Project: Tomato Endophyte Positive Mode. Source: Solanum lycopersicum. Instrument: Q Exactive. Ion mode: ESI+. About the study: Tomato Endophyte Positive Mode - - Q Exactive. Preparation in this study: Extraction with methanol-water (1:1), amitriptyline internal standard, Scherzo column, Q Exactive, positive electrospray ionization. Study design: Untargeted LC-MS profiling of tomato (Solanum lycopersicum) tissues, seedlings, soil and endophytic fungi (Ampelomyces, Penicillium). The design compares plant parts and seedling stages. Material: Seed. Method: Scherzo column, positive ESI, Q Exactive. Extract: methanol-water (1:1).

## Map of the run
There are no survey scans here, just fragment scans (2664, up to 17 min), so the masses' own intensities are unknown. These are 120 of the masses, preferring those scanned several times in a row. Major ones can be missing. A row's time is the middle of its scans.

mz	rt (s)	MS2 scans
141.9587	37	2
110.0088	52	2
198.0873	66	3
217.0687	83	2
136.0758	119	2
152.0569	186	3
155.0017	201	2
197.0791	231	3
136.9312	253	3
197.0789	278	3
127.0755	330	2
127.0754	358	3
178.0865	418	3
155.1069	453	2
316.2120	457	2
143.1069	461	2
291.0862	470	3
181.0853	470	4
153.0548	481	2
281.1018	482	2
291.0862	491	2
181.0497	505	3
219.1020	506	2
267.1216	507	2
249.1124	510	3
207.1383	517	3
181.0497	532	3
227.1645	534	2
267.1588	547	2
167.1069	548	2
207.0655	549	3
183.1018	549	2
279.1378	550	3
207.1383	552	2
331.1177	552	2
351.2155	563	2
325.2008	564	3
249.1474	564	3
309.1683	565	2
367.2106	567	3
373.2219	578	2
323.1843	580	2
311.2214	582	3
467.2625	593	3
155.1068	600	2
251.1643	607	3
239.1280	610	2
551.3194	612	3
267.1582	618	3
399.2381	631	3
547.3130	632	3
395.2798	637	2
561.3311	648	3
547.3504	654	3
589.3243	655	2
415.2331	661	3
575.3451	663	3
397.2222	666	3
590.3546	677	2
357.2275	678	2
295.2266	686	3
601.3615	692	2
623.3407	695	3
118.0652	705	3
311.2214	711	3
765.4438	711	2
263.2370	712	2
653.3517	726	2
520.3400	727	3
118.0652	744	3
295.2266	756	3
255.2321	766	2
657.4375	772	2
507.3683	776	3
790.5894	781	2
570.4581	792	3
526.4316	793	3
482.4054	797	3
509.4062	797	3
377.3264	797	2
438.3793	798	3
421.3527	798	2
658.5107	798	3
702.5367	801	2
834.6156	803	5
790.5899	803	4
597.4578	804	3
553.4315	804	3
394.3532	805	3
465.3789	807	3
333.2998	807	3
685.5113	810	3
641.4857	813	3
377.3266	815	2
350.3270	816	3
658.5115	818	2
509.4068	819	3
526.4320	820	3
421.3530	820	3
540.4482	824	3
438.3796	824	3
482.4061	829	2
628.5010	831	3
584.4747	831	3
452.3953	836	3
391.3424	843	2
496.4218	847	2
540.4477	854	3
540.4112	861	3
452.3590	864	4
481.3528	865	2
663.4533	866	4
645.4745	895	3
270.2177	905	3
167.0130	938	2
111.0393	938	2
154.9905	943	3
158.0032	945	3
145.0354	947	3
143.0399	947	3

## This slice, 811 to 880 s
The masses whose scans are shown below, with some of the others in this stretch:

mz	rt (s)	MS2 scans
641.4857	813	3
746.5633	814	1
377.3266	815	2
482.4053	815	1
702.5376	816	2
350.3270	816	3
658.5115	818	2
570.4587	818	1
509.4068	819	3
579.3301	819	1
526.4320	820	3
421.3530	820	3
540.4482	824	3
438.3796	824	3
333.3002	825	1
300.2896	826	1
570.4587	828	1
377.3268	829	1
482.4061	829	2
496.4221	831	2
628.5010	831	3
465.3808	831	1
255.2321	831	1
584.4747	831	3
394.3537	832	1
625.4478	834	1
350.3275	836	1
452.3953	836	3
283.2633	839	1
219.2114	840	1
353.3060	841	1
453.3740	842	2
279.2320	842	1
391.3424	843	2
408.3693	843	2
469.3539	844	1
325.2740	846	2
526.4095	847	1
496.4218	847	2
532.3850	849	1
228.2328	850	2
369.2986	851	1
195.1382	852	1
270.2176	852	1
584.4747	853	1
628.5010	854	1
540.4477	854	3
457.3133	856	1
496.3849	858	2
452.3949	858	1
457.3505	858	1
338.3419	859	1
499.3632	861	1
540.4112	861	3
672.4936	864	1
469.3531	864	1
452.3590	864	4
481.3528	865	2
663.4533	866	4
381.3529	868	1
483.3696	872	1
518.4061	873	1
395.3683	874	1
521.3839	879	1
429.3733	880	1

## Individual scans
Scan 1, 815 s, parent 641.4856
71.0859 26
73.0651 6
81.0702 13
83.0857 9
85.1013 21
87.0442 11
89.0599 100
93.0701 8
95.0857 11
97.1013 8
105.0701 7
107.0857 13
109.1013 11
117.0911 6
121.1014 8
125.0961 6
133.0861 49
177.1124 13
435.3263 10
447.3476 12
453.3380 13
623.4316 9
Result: Best ion formula, uncertain: C33H69O11+. Another ion of the same compound would help confirm this. (p = 0.64).
Peaks:
71.0859 C5H11+
73.0651 C4H9O+
81.0702 C6H9+
83.0857 C6H11+
85.1013 C6H13+
87.0442 C4H7O2+
89.0599 C4H9O2+
93.0701 C7H9+
95.0857 C7H11+
97.1013 C7H13+
105.0701 C8H9+
107.0857 C8H11+
109.1013 C8H13+
117.0911 C6H13O2+
121.1014 C9H13+
125.0961 C8H13O+
133.0861 C6H13O3+
177.1124 C8H17O4+

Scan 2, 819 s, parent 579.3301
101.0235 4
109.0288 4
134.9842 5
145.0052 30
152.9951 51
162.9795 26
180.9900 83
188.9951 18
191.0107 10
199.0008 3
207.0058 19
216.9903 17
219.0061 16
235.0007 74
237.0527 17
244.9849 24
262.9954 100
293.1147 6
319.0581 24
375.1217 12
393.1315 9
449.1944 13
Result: Best ion formula, uncertain: C28H52O10P+. (p = 0.67).
Peaks:
101.0235 C4H5O3+
134.9842 C3H4O4P+
145.0052 C5H6O3P+
152.9951 C3H6O5P+
162.9795 C4H4O5P+
180.9900 C4H6O6P+
188.9951 C6H6O5P+
191.0107 C6H8O5P+
207.0058 C6H8O6P+
216.9903 C7H6O6P+
219.0061 C7H8O6P+
235.0007 C7H8O7P+
237.0527 C8H14O6P+
244.9849 C8H6O7P+
262.9954 C8H8O8P+
293.1147 C12H22O6P+
393.1315 C16H26O9P+
449.1944 C20H34O9P+

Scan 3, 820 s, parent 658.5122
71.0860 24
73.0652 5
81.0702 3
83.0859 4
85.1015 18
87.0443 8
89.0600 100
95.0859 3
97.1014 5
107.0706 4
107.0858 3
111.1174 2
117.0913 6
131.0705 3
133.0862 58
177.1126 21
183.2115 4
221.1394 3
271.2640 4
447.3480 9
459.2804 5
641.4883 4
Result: [M+NH4]+ of C33H68O11; a weak lead is C13-Alcohol-10-ethoxylate, CCCCCCCCCCCCCOCCOCCOCCOCCOCCOCCOCCOCCOCCOCCO or something close to it. (p = 0.52). Class: Organooxygen compounds.
Ranked candidates for C33H68O11 [M+NH4]+:
C13-Alcohol-10-ethoxylate, CCCCCCCCCCCCCOCCOCCOCCOCCOCCOCCOCCOCCOCCOCCO (0.41)
CC(C)CCCCCCCCCCOCCOCCOCCOCCOCCOCCOCCOCCOCCOCCO (0.05)
not listed (0.54)
Peaks:
71.0860 C5H11+
73.0652 C4H9O+
85.1015 C6H13+
87.0443 C4H7O2+
89.0600 C4H9O2+
97.1014 C7H13+
107.0706 C4H11O3+
117.0913 C6H13O2+
133.0862 C6H13O3+
177.1126 C8H17O4+
183.2115 C13H27+
459.2804 C20H43O11+

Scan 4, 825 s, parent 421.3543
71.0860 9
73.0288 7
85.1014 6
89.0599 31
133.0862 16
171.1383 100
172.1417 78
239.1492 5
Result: Likely formula C23H48O6 ([M+H]+, ion C23H49O6+). (p = 0.75).
Ranked candidates for C23H48O6 [M+H]+:
2-[2-[2-[2-(2-tridecoxyethoxy)ethoxy]ethoxy]ethoxy]ethanol, CCCCCCCCCCCCCOCCOCCOCCOCCOCCO (0.26)
not listed (0.74)
Peaks:
71.0860 C5H11+
73.0288 C3H5O2+
85.1014 C6H13+
171.1383 C10H19O2+
239.1492 C10H23O6+

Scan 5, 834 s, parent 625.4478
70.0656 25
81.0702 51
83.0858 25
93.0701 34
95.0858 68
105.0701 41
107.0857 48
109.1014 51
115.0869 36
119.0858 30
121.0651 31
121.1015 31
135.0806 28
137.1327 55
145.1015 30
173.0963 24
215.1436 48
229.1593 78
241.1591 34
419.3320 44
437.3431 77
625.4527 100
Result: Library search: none. No formula scored well. Low-mass fragments fit 145.1015 C11H13+, 137.1327 C10H17+, 135.0806 C9H11O+, 121.1015 C9H13+, 121.0651 C8H9O+, 119.0858 C9H11+, 115.0869 C5H11N2O+, 109.1014 C8H13+, 107.0857 C8H11+, 105.0701 C8H9+, 95.0858 C7H11+, 93.0701 C7H9+, 83.0858 C6H11+, 81.0702 C6H9+, 70.0656 C4H8N+. Commonly read as 70.0656 (proline immonium), though other structures fit.

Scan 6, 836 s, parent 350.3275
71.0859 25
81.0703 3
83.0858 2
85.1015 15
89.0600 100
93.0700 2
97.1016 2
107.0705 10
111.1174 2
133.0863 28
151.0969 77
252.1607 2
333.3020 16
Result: [M+NH4]+ of C19H40O4; a weak lead is 2-[2-(2-tridecoxyethoxy)ethoxy]ethanol, CCCCCCCCCCCCCOCCOCCOCCO or something close to it. (p = 0.56).
Peaks:
71.0859 C5H11+
85.1015 C6H13+
107.0705 C4H11O3+
151.0969 C6H15O4+

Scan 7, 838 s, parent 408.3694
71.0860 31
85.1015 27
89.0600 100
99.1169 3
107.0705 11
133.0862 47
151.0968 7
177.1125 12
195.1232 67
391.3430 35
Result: [M+NH4]+ of C22H46O5; a weak lead is 2-[2-[2-(2-tetradecoxyethoxy)ethoxy]ethoxy]ethanol, CCCCCCCCCCCCCCOCCOCCOCCOCCO or something close to it. (p = 0.68). Class: Organooxygen compounds.
Peaks:
71.0860 C5H11+
85.1015 C6H13+
107.0705 C4H11O3+
151.0968 C6H15O4+
195.1232 C8H19O5+
391.3430 C22H47O5+ (NH3 lost)

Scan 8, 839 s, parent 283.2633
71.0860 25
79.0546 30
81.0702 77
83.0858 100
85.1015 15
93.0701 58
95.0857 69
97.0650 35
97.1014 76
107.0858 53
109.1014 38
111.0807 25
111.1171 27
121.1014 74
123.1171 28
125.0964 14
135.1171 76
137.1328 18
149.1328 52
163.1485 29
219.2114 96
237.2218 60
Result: Tentative: FA 18:1 (C18H34O2, [M+H]+). (fatty acid).
Peaks:
71.0860 C5H11+
79.0546 C6H7+
81.0702 C6H9+
83.0858 C6H11+
85.1015 C6H13+
93.0701 C7H9+
95.0857 C7H11+
97.0650 C6H9O+
97.1014 C7H13+
107.0858 C8H11+
109.1014 C8H13+
111.0807 C7H11O+
111.1171 C8H15+
121.1014 C9H13+
123.1171 C9H15+
125.0964 C8H13O+
135.1171 C10H15+
137.1328 C10H17+
149.1328 C11H17+
219.2114 C16H27+

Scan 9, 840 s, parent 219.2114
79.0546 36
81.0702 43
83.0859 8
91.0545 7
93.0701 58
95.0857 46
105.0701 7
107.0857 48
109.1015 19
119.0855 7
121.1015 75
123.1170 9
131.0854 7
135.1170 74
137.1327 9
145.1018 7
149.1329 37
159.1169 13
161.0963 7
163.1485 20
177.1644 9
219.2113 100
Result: Composition C16H27+; not identified further. (p = 1.00).
Peaks:
79.0546 C6H7+
81.0702 C6H9+
83.0859 C6H11+
91.0545 C7H7+
93.0701 C7H9+
95.0857 C7H11+
105.0701 C8H9+
107.0857 C8H11+
109.1015 C8H13+
119.0855 C9H11+
121.1015 C9H13+ (C7H14 lost)
123.1170 C9H15+ (C7H12 lost)
135.1170 C10H15+ (C6H12 lost)
137.1327 C10H17+ (C6H10 lost)
149.1329 C11H17+ (C5H10 lost)
163.1485 C12H19+ (C4H8 lost)
177.1644 C13H21+ (C3H6 lost)
219.2113 C16H27+ (precursor)

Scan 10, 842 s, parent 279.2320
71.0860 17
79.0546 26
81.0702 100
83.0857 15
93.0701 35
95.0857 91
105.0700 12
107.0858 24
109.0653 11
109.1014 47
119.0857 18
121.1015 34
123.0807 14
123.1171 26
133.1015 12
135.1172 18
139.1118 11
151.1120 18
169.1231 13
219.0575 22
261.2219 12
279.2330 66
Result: Composition C18H31O2+; not identified further. (p = 1.00). Class: Fatty Acyls.
Peaks:
71.0860 C5H11+
79.0546 C6H7+
81.0702 C6H9+
83.0857 C6H11+
93.0701 C7H9+
95.0857 C7H11+
105.0700 C8H9+
107.0858 C8H11+
109.0653 C7H9O+
109.1014 C8H13+
119.0857 C9H11+
121.1015 C9H13+
123.0807 C8H11O+
123.1171 C9H15+
133.1015 C10H13+
135.1172 C10H15+
139.1118 C9H15O+
151.1120 C10H15O+
169.1231 C10H17O2+
261.2219 C18H29O+ (H2O lost)
279.2330 C18H31O2+ (precursor)

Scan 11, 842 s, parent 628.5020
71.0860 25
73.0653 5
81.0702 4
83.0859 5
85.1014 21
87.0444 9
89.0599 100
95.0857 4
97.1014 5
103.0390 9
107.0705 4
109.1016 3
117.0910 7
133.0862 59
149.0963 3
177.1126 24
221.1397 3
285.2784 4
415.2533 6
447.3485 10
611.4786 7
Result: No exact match. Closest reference: Polidocanol, CCCCCCCCCCCCOCCOCCOCCOCCOCCOCCOCCOCCOCCO ([M+NH4]+ 600.4681), shifted by +28.0313 (+C2H4). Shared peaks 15, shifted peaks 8. Ion C32H70NO10+, neutral C32H66O10. Suggests C2H4 more (chain two carbons longer, or two methyls). Treat the relationship as a lead only.
Peaks:
71.0860 C5H11+
73.0653 C4H9O+
83.0859 C6H11+
85.1014 C6H13+
87.0444 C4H7O2+
89.0599 C4H9O2+
97.1014 C7H13+
107.0705 C4H11O3+
117.0910 C6H13O2+
133.0862 C6H13O3+
177.1126 C8H17O4+
221.1397 C10H21O5+
285.2784 C18H37O2+
415.2533 C18H39O10+

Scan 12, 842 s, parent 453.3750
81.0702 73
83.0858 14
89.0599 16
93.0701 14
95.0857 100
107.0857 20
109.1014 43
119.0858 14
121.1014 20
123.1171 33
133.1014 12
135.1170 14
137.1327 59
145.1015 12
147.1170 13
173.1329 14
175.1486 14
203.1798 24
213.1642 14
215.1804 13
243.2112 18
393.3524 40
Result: Composition C31H49O2+; not identified further. (p = 1.00).
Peaks:
81.0702 C6H9+
83.0858 C6H11+
93.0701 C7H9+
95.0857 C7H11+
107.0857 C8H11+
109.1014 C8H13+
119.0858 C9H11+
121.1014 C9H13+
123.1171 C9H15+
133.1014 C10H13+
135.1170 C10H15+
137.1327 C10H17+
145.1015 C11H13+
147.1170 C11H15+
173.1329 C13H17+
175.1486 C13H19+
203.1798 C15H23+
213.1642 C16H21+
215.1804 C16H23+
243.2112 C18H27+
393.3524 C29H45+ (C2H4O2 lost)

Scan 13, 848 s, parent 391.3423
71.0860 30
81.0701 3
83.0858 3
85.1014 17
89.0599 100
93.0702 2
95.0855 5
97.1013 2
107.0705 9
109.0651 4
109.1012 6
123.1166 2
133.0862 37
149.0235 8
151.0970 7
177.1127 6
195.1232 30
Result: Elutes with scan 7, and the two masses fit one molecule, C22H46O5, as [M+NH4]+ there and [M+H]+ here. The ion is then C22H47O5+.
Peaks:
71.0860 C5H11+
85.1014 C6H13+
95.0855 C7H11+
107.0705 C4H11O3+
109.0651 C7H9O+
109.1012 C8H13+
151.0970 C6H15O4+
195.1232 C8H19O5+

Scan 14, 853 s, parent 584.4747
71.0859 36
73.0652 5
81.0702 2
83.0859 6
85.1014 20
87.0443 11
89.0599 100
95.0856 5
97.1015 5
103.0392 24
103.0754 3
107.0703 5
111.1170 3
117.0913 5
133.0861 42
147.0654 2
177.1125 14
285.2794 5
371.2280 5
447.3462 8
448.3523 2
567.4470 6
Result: Likely formula C30H62O9 ([M+NH4]+, ion C30H66NO9+). (p = 0.96). Class: Organooxygen compounds.
Ranked candidates for C30H62O9 [M+NH4]+:
CCCCCCCCCCCCCCOCCOCCOCCOCCOCCOCCOCCOCCO (0.50)
not listed (0.50)
Peaks:
71.0859 C5H11+
73.0652 C4H9O+
83.0859 C6H11+
85.1014 C6H13+
87.0443 C4H7O2+
89.0599 C4H9O2+
95.0856 C7H11+
97.1015 C7H13+
103.0392 C4H7O3+
107.0703 C4H11O3+
117.0913 C6H13O2+
133.0861 C6H13O3+
177.1125 C8H17O4+
285.2794 C18H37O2+
371.2280 C16H35O9+
567.4470 C30H63O9+ (NH3 lost)

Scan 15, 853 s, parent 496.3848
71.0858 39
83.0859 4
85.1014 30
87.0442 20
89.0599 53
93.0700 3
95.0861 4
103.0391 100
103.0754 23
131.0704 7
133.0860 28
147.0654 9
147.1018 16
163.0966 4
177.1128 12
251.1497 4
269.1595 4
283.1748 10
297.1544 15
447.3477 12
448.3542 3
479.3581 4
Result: [M+NH4]+ of C25H50O8; a weak lead is CCCCCCCCCCCCCOCCOCCOCCOCCOCCOCC(=O)O or something close to it. (p = 0.58). Class: Carboxylic acids and derivatives.
Peaks:
71.0858 C5H11+
85.1014 C6H13+
87.0442 C4H7O2+
89.0599 C4H9O2+
103.0391 C4H7O3+
103.0754 C5H11O2+
131.0704 C6H11O3+
133.0860 C6H13O3+
147.0654 C6H11O4+
147.1018 C7H15O3+
163.0966 C7H15O4+
177.1128 C8H17O4+
251.1497 C11H23O6+
269.1595 C11H25O7+
283.1748 C12H27O7+
297.1544 C12H25O8+
479.3581 C25H51O8+ (NH3 lost)

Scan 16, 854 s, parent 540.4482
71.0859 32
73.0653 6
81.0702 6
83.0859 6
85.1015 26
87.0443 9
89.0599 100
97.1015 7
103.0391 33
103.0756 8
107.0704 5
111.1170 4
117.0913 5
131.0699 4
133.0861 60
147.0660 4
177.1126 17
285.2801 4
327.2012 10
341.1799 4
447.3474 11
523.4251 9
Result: Likely formula C28H58O8 ([M+NH4]+, ion C28H62NO8+). (p = 0.96).
Ranked candidates for C28H58O8 [M+NH4]+:
CCCCCCCCCCCCCCOCCOCCOCCOCCOCCOCCOCCO (0.48)
not listed (0.52)
Peaks:
71.0859 C5H11+
73.0653 C4H9O+
81.0702 C6H9+
83.0859 C6H11+
85.1015 C6H13+
87.0443 C4H7O2+
97.1015 C7H13+
103.0391 C4H7O3+
103.0756 C5H11O2+
107.0704 C4H11O3+
111.1170 C8H15+
117.0913 C6H13O2+
131.0699 C6H11O3+
147.0660 C6H11O4+
327.2012 C14H31O8+

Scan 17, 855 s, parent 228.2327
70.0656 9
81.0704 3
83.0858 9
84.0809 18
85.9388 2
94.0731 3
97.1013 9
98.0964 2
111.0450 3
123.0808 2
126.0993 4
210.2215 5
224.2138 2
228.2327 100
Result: Likely formula C14H29NO ([M+H]+, ion C14H30NO+). (p = 0.94).
Ranked candidates for C14H29NO [M+H]+:
N-tetradecylidenehydroxylamine, CCCCCCCCCCCCCC=NO (0.14)
not listed (0.86)
Peaks:
70.0656 C4H8N+
81.0704 C6H9+
83.0858 C6H11+
84.0809 C5H10N+
97.1013 C7H13+
98.0964 C6H12N+
210.2215 C14H28N+ (H2O lost)
228.2327 C14H30NO+ (precursor)

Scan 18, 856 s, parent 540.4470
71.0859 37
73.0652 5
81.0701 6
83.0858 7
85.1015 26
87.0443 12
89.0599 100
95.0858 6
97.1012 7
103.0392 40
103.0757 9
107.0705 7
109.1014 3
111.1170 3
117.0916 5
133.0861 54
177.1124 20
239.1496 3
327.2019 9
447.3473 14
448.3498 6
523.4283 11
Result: Likely formula C28H58O8 ([M+NH4]+, ion C28H62NO8+). (p = 0.95). Class: Organooxygen compounds.
Ranked candidates for C28H58O8 [M+NH4]+:
CCCCCCCCCCCCCCOCCOCCOCCOCCOCCOCCOCCO (0.48)
not listed (0.52)
Peaks:
71.0859 C5H11+
73.0652 C4H9O+
81.0701 C6H9+
83.0858 C6H11+
85.1015 C6H13+
87.0443 C4H7O2+
95.0858 C7H11+
97.1012 C7H13+
103.0392 C4H7O3+
103.0757 C5H11O2+
107.0705 C4H11O3+
117.0916 C6H13O2+
327.2019 C14H31O8+

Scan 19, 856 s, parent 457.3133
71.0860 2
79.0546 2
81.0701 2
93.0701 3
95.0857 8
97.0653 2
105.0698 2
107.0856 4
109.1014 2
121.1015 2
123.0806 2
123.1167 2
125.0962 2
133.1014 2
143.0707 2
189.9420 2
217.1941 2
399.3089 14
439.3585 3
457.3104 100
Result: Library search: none. Candidate ion formulas, none certain: C23H46NaO7+, score 0.20. Low-mass fragments fit 143.0707 C7H11O3+, 133.1014 C10H13+, 125.0962 C8H13O+, 123.1167 C9H15+, 123.0806 C8H11O+, 121.1015 C9H13+, 109.1014 C8H13+, 107.0856 C8H11+, 105.0698 C8H9+, 97.0653 C6H9O+, 95.0857 C7H11+, 93.0701 C7H9+, 81.0701 C6H9+, 79.0546 C6H7+, 71.0860 C5H11+.

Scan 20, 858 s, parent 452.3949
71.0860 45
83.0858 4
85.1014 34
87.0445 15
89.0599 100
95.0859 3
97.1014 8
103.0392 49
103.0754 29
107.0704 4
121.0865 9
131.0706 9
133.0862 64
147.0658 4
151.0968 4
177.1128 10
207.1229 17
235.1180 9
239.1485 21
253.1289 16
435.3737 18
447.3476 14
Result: Likely formula C24H50O6 ([M+NH4]+, ion C24H54NO6+). (p = 0.92).
Ranked candidates for C24H50O6 [M+NH4]+:
CCCCCCCCCCCCCCOCCOCCOCCOCCOCCO (0.49)
not listed (0.51)
Peaks:
71.0860 C5H11+
85.1014 C6H13+
87.0445 C4H7O2+
97.1014 C7H13+
103.0392 C4H7O3+
103.0754 C5H11O2+
107.0704 C4H11O3+
121.0865 C5H13O3+
131.0706 C6H11O3+
207.1229 C9H19O5+
239.1485 C10H23O6+

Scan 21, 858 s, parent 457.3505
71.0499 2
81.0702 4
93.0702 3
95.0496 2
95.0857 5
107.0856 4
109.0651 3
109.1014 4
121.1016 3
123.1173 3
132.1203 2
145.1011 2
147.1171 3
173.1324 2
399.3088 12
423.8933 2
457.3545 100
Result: Appears at about the same time as scan 20, and the two masses fit one molecule, C24H50O6, as [M+NH4]+ there and [M+Na]+ here. Without that clue: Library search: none. No formula scored well. Low-mass fragments fit 173.1324 C13H17+, 147.1171 C11H15+, 145.1011 C11H13+, 123.1173 C9H15+, 121.1016 C9H13+, 109.1014 C8H13+, 109.0651 C7H9O+, 107.0856 C8H11+, 95.0857 C7H11+, 95.0496 C6H7O+, 93.0702 C7H9+, 81.0702 C6H9+, 71.0499 C4H7O+.

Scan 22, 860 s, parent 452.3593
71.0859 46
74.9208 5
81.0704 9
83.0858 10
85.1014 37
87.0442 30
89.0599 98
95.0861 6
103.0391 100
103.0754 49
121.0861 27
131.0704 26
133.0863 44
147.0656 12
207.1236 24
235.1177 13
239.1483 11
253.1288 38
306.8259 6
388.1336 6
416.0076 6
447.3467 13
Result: Likely formula C23H46O7 ([M+NH4]+, ion C23H50NO7+). (p = 0.96). Class: Carboxylic acids and derivatives.
Peaks:
71.0859 C5H11+
81.0704 C6H9+
83.0858 C6H11+
85.1014 C6H13+
87.0442 C4H7O2+
89.0599 C4H9O2+
95.0861 C7H11+
103.0391 C4H7O3+
103.0754 C5H11O2+
121.0861 C5H13O3+
131.0704 C6H11O3+
133.0863 C6H13O3+
147.0656 C6H11O4+
207.1236 C9H19O5+
235.1177 C10H19O6+
239.1483 C10H23O6+
253.1288 C10H21O7+

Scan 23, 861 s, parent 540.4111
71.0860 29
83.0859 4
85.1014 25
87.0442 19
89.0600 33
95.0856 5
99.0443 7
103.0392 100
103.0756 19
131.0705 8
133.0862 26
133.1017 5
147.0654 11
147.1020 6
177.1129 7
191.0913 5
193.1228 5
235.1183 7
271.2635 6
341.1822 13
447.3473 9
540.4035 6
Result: [M+NH4]+ of C27H54O9; a weak lead is CCCCCCCCCCCCCOCCOCCOCCOCCOCCOCCOCC(=O)O or something close to it. (p = 0.63). Class: Carboxylic acids and derivatives.
Peaks:
71.0860 C5H11+
83.0859 C6H11+
85.1014 C6H13+
87.0442 C4H7O2+
89.0600 C4H9O2+
95.0856 C7H11+
99.0443 C5H7O2+
103.0392 C4H7O3+
103.0756 C5H11O2+
131.0705 C6H11O3+
133.0862 C6H13O3+
133.1017 C10H13+
147.0654 C6H11O4+
147.1020 C7H15O3+
177.1129 C8H17O4+
191.0913 C8H15O5+
193.1228 C12H17O2+
235.1183 C10H19O6+
271.2635 C17H35O2+
341.1822 C14H29O9+

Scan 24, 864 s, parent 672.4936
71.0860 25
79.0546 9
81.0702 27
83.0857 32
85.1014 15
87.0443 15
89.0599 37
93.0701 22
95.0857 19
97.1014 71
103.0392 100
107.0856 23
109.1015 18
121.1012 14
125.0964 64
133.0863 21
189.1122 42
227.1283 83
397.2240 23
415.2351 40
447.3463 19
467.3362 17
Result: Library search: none. No formula scored well. Low-mass fragments fit 133.0863 C6H13O3+, 125.0964 C8H13O+, 121.1012 C9H13+, 109.1015 C8H13+, 107.0856 C8H11+, 103.0392 C4H7O3+, 97.1014 C7H13+, 95.0857 C7H11+, 93.0701 C7H9+, 89.0599 C4H9O2+, 87.0443 C4H7O2+, 85.1014 C6H13+, 83.0857 C6H11+, 81.0702 C6H9+, 79.0546 C6H7+, 71.0860 C5H11+. Commonly read as 133.0863 (polyethylene glycol unit), 89.0599 (polyethylene glycol unit), though other structures fit.

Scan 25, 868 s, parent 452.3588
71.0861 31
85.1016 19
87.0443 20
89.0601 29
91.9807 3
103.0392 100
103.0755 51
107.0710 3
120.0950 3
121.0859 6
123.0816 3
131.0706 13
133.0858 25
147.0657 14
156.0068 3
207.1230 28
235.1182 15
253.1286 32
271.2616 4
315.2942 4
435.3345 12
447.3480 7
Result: Likely formula C23H46O7 ([M+NH4]+, ion C23H50NO7+). (p = 0.96). Class: Carboxylic acids and derivatives.
Peaks:
71.0861 C5H11+
85.1016 C6H13+
87.0443 C4H7O2+
89.0601 C4H9O2+
103.0392 C4H7O3+
103.0755 C5H11O2+
121.0859 C5H13O3+
131.0706 C6H11O3+
133.0858 C6H13O3+
147.0657 C6H11O4+
207.1230 C9H19O5+
235.1182 C10H19O6+
253.1286 C10H21O7+

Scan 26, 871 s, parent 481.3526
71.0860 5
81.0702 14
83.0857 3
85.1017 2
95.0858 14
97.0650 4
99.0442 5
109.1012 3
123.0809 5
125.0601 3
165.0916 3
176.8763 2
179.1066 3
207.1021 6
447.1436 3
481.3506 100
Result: Best ion formula, uncertain: C28H49O6+. Another ion of the same compound would help confirm this. (p = 0.56).
Peaks:
71.0860 C5H11+
81.0702 C6H9+
83.0857 C6H11+
85.1017 C6H13+
95.0858 C7H11+
97.0650 C6H9O+
99.0442 C5H7O2+
109.1012 C8H13+
123.0809 C8H11O+
125.0601 C7H9O2+
165.0916 C10H13O2+
179.1066 C11H15O2+
207.1021 C12H15O3+
481.3506 C28H49O6+ (precursor)

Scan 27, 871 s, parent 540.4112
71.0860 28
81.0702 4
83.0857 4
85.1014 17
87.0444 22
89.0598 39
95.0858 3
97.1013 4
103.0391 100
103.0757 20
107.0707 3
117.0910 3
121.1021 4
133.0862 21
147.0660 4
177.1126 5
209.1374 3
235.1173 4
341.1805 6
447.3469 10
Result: Likely formula C27H54O9 ([M+NH4]+, ion C27H58NO9+). (p = 0.92). Class: Carboxylic acids and derivatives.
Ranked candidates for C27H54O9 [M+NH4]+:
CCCCCCCCCCCCCOCCOCCOCCOCCOCCOCCOCC(=O)O (0.13)
not listed (0.87)
Peaks:
71.0860 C5H11+
81.0702 C6H9+
83.0857 C6H11+
85.1014 C6H13+
87.0444 C4H7O2+
89.0598 C4H9O2+
103.0391 C4H7O3+
103.0757 C5H11O2+
133.0862 C6H13O3+
147.0660 C6H11O4+
177.1126 C8H17O4+
235.1173 C10H19O6+
341.1805 C14H29O9+

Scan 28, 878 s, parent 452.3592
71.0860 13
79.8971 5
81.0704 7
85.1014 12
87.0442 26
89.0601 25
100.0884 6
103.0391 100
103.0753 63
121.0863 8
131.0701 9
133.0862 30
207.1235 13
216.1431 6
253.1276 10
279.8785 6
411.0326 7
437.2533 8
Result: Likely formula C23H46O7 ([M+NH4]+, ion C23H50NO7+). (p = 0.94).
Peaks:
71.0860 C5H11+
81.0704 C6H9+
85.1014 C6H13+
87.0442 C4H7O2+
89.0601 C4H9O2+
103.0391 C4H7O3+
103.0753 C5H11O2+
121.0863 C5H13O3+
131.0701 C6H11O3+
133.0862 C6H13O3+
207.1235 C9H19O5+
253.1276 C10H21O7+

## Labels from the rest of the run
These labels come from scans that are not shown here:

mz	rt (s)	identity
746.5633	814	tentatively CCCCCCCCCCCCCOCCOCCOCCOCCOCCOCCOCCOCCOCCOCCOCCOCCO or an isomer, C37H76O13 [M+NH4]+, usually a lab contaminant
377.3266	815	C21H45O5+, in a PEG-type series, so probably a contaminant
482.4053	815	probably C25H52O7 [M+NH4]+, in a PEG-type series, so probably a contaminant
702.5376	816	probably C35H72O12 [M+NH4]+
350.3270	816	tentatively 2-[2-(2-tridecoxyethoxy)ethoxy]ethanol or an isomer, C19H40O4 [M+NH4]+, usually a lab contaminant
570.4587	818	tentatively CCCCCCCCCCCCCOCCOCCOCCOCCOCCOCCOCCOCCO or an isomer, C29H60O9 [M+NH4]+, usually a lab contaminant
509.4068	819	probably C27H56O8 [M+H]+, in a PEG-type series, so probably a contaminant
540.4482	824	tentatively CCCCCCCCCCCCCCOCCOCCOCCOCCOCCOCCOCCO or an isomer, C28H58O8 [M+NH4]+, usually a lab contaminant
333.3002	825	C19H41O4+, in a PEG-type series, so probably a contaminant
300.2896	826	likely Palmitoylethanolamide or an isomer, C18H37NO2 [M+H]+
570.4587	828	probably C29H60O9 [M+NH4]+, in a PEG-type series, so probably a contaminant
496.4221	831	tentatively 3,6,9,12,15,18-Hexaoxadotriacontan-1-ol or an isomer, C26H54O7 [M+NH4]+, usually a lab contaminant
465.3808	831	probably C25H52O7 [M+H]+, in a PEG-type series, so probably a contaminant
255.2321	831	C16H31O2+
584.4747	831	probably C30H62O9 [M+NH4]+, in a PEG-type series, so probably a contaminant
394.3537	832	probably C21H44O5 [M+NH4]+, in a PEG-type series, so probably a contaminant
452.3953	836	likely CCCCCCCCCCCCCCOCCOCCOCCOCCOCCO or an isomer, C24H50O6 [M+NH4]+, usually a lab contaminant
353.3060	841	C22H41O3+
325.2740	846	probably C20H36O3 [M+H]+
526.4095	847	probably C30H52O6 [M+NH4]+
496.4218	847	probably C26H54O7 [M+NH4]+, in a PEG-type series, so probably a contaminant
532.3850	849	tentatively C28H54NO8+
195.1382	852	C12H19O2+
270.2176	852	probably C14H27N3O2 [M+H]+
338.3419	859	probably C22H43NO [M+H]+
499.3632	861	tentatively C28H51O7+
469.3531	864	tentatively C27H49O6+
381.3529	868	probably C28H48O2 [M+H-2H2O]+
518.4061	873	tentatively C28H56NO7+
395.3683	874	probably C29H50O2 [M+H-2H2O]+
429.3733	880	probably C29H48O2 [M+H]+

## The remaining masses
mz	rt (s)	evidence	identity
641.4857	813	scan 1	tentatively C33H69O11+, in a PEG-type series, so probably a contaminant
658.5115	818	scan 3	tentatively C13-Alcohol-10-ethoxylate or an isomer, C33H68O11 [M+NH4]+, usually a lab contaminant
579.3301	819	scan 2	tentatively C28H52O10P+
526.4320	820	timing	probably [M+NH4]+ of the molecule that gives 509.4068 (C27H56O8), in a PEG-type series, so probably a contaminant
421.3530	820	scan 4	probably C23H48O6 [M+H]+, in a PEG-type series, so probably a contaminant
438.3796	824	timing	probably [M+NH4]+ of the molecule that gives 421.3530 (C23H48O6), in a PEG-type series, so probably a contaminant
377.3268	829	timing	probably [M+H]+ of the molecule that gives 394.3537 (C21H44O5), in a PEG-type series, so probably a contaminant
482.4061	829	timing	probably [M+NH4]+ of the molecule that gives 465.3808 (C25H52O7), in a PEG-type series, so probably a contaminant
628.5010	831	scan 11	probably C32H66O10 [M+NH4]+, in a PEG-type series, so probably a contaminant
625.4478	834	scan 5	unlabelled
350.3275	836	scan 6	tentatively 2-[2-(2-tridecoxyethoxy)ethoxy]ethanol or an isomer, C19H40O4 [M+NH4]+, usually a lab contaminant
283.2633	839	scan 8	tentatively FA 18:1 or an isomer, C18H34O2 [M+H]+
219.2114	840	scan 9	C16H27+
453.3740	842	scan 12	C31H49O2+
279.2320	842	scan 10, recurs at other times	C18H31O2+ (perhaps background, or a peak's tail)
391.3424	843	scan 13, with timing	probably [M+H]+ of the molecule that gives 408.3693 (C22H46O5), usually a lab contaminant
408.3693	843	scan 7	tentatively 2-[2-[2-(2-tetradecoxyethoxy)ethoxy]ethoxy]ethanol or an isomer, C22H46O5 [M+NH4]+, usually a lab contaminant
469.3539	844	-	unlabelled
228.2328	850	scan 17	probably C14H29NO [M+H]+
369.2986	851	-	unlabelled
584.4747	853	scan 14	probably C30H62O9 [M+NH4]+, in a PEG-type series, so probably a contaminant
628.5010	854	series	likely an ethoxylated polymer, in a series with steps of C2H4O
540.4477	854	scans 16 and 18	probably C28H58O8 [M+NH4]+, in a PEG-type series, so probably a contaminant
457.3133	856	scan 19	unlabelled
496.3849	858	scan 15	tentatively CCCCCCCCCCCCCOCCOCCOCCOCCOCCOCC(=O)O or an isomer, C25H50O8 [M+NH4]+, usually a lab contaminant
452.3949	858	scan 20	probably C24H50O6 [M+NH4]+, in a PEG-type series, so probably a contaminant
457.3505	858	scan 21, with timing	probably [M+Na]+ of the molecule that gives 452.3949 (C24H50O6), in a PEG-type series, so probably a contaminant
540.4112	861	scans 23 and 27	tentatively CCCCCCCCCCCCCOCCOCCOCCOCCOCCOCCOCC(=O)O or an isomer, C27H54O9 [M+NH4]+, usually a lab contaminant
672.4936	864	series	likely an ethoxylated polymer, in a series with steps of C2H4O
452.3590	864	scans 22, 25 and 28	probably C23H46O7 [M+NH4]+, in a PEG-type series, so probably a contaminant
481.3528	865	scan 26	tentatively C28H49O6+
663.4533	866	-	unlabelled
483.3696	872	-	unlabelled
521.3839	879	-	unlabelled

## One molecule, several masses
- At 819 s, 2 masses probably come from one molecule, C27H56O8, in a PEG-type series, so probably a contaminant: 509.4068 [M+H]+ and 526.4320 [M+NH4]+.
- At 820 s, 2 masses probably come from one molecule, C23H48O6, in a PEG-type series, so probably a contaminant: 421.3530 [M+H]+ and 438.3796 [M+NH4]+.
- At 831 s, 2 masses probably come from one molecule, C25H52O7, in a PEG-type series, so probably a contaminant: 465.3808 [M+H]+ and 482.4061 [M+NH4]+.
- At 832 s, 2 masses probably come from one molecule, C21H44O5, in a PEG-type series, so probably a contaminant: 394.3537 [M+NH4]+ and 377.3268 [M+H]+.
- At 843 s, 2 masses probably come from one molecule, tentatively 2-[2-[2-(2-tetradecoxyethoxy)ethoxy]ethoxy]ethanol or an isomer (C22H46O5), usually a lab contaminant: 408.3693 [M+NH4]+ and 391.3424 [M+H]+.
- At 858 s, 2 masses probably come from one molecule, C24H50O6, in a PEG-type series, so probably a contaminant: 452.3949 [M+NH4]+ and 457.3505 [M+Na]+.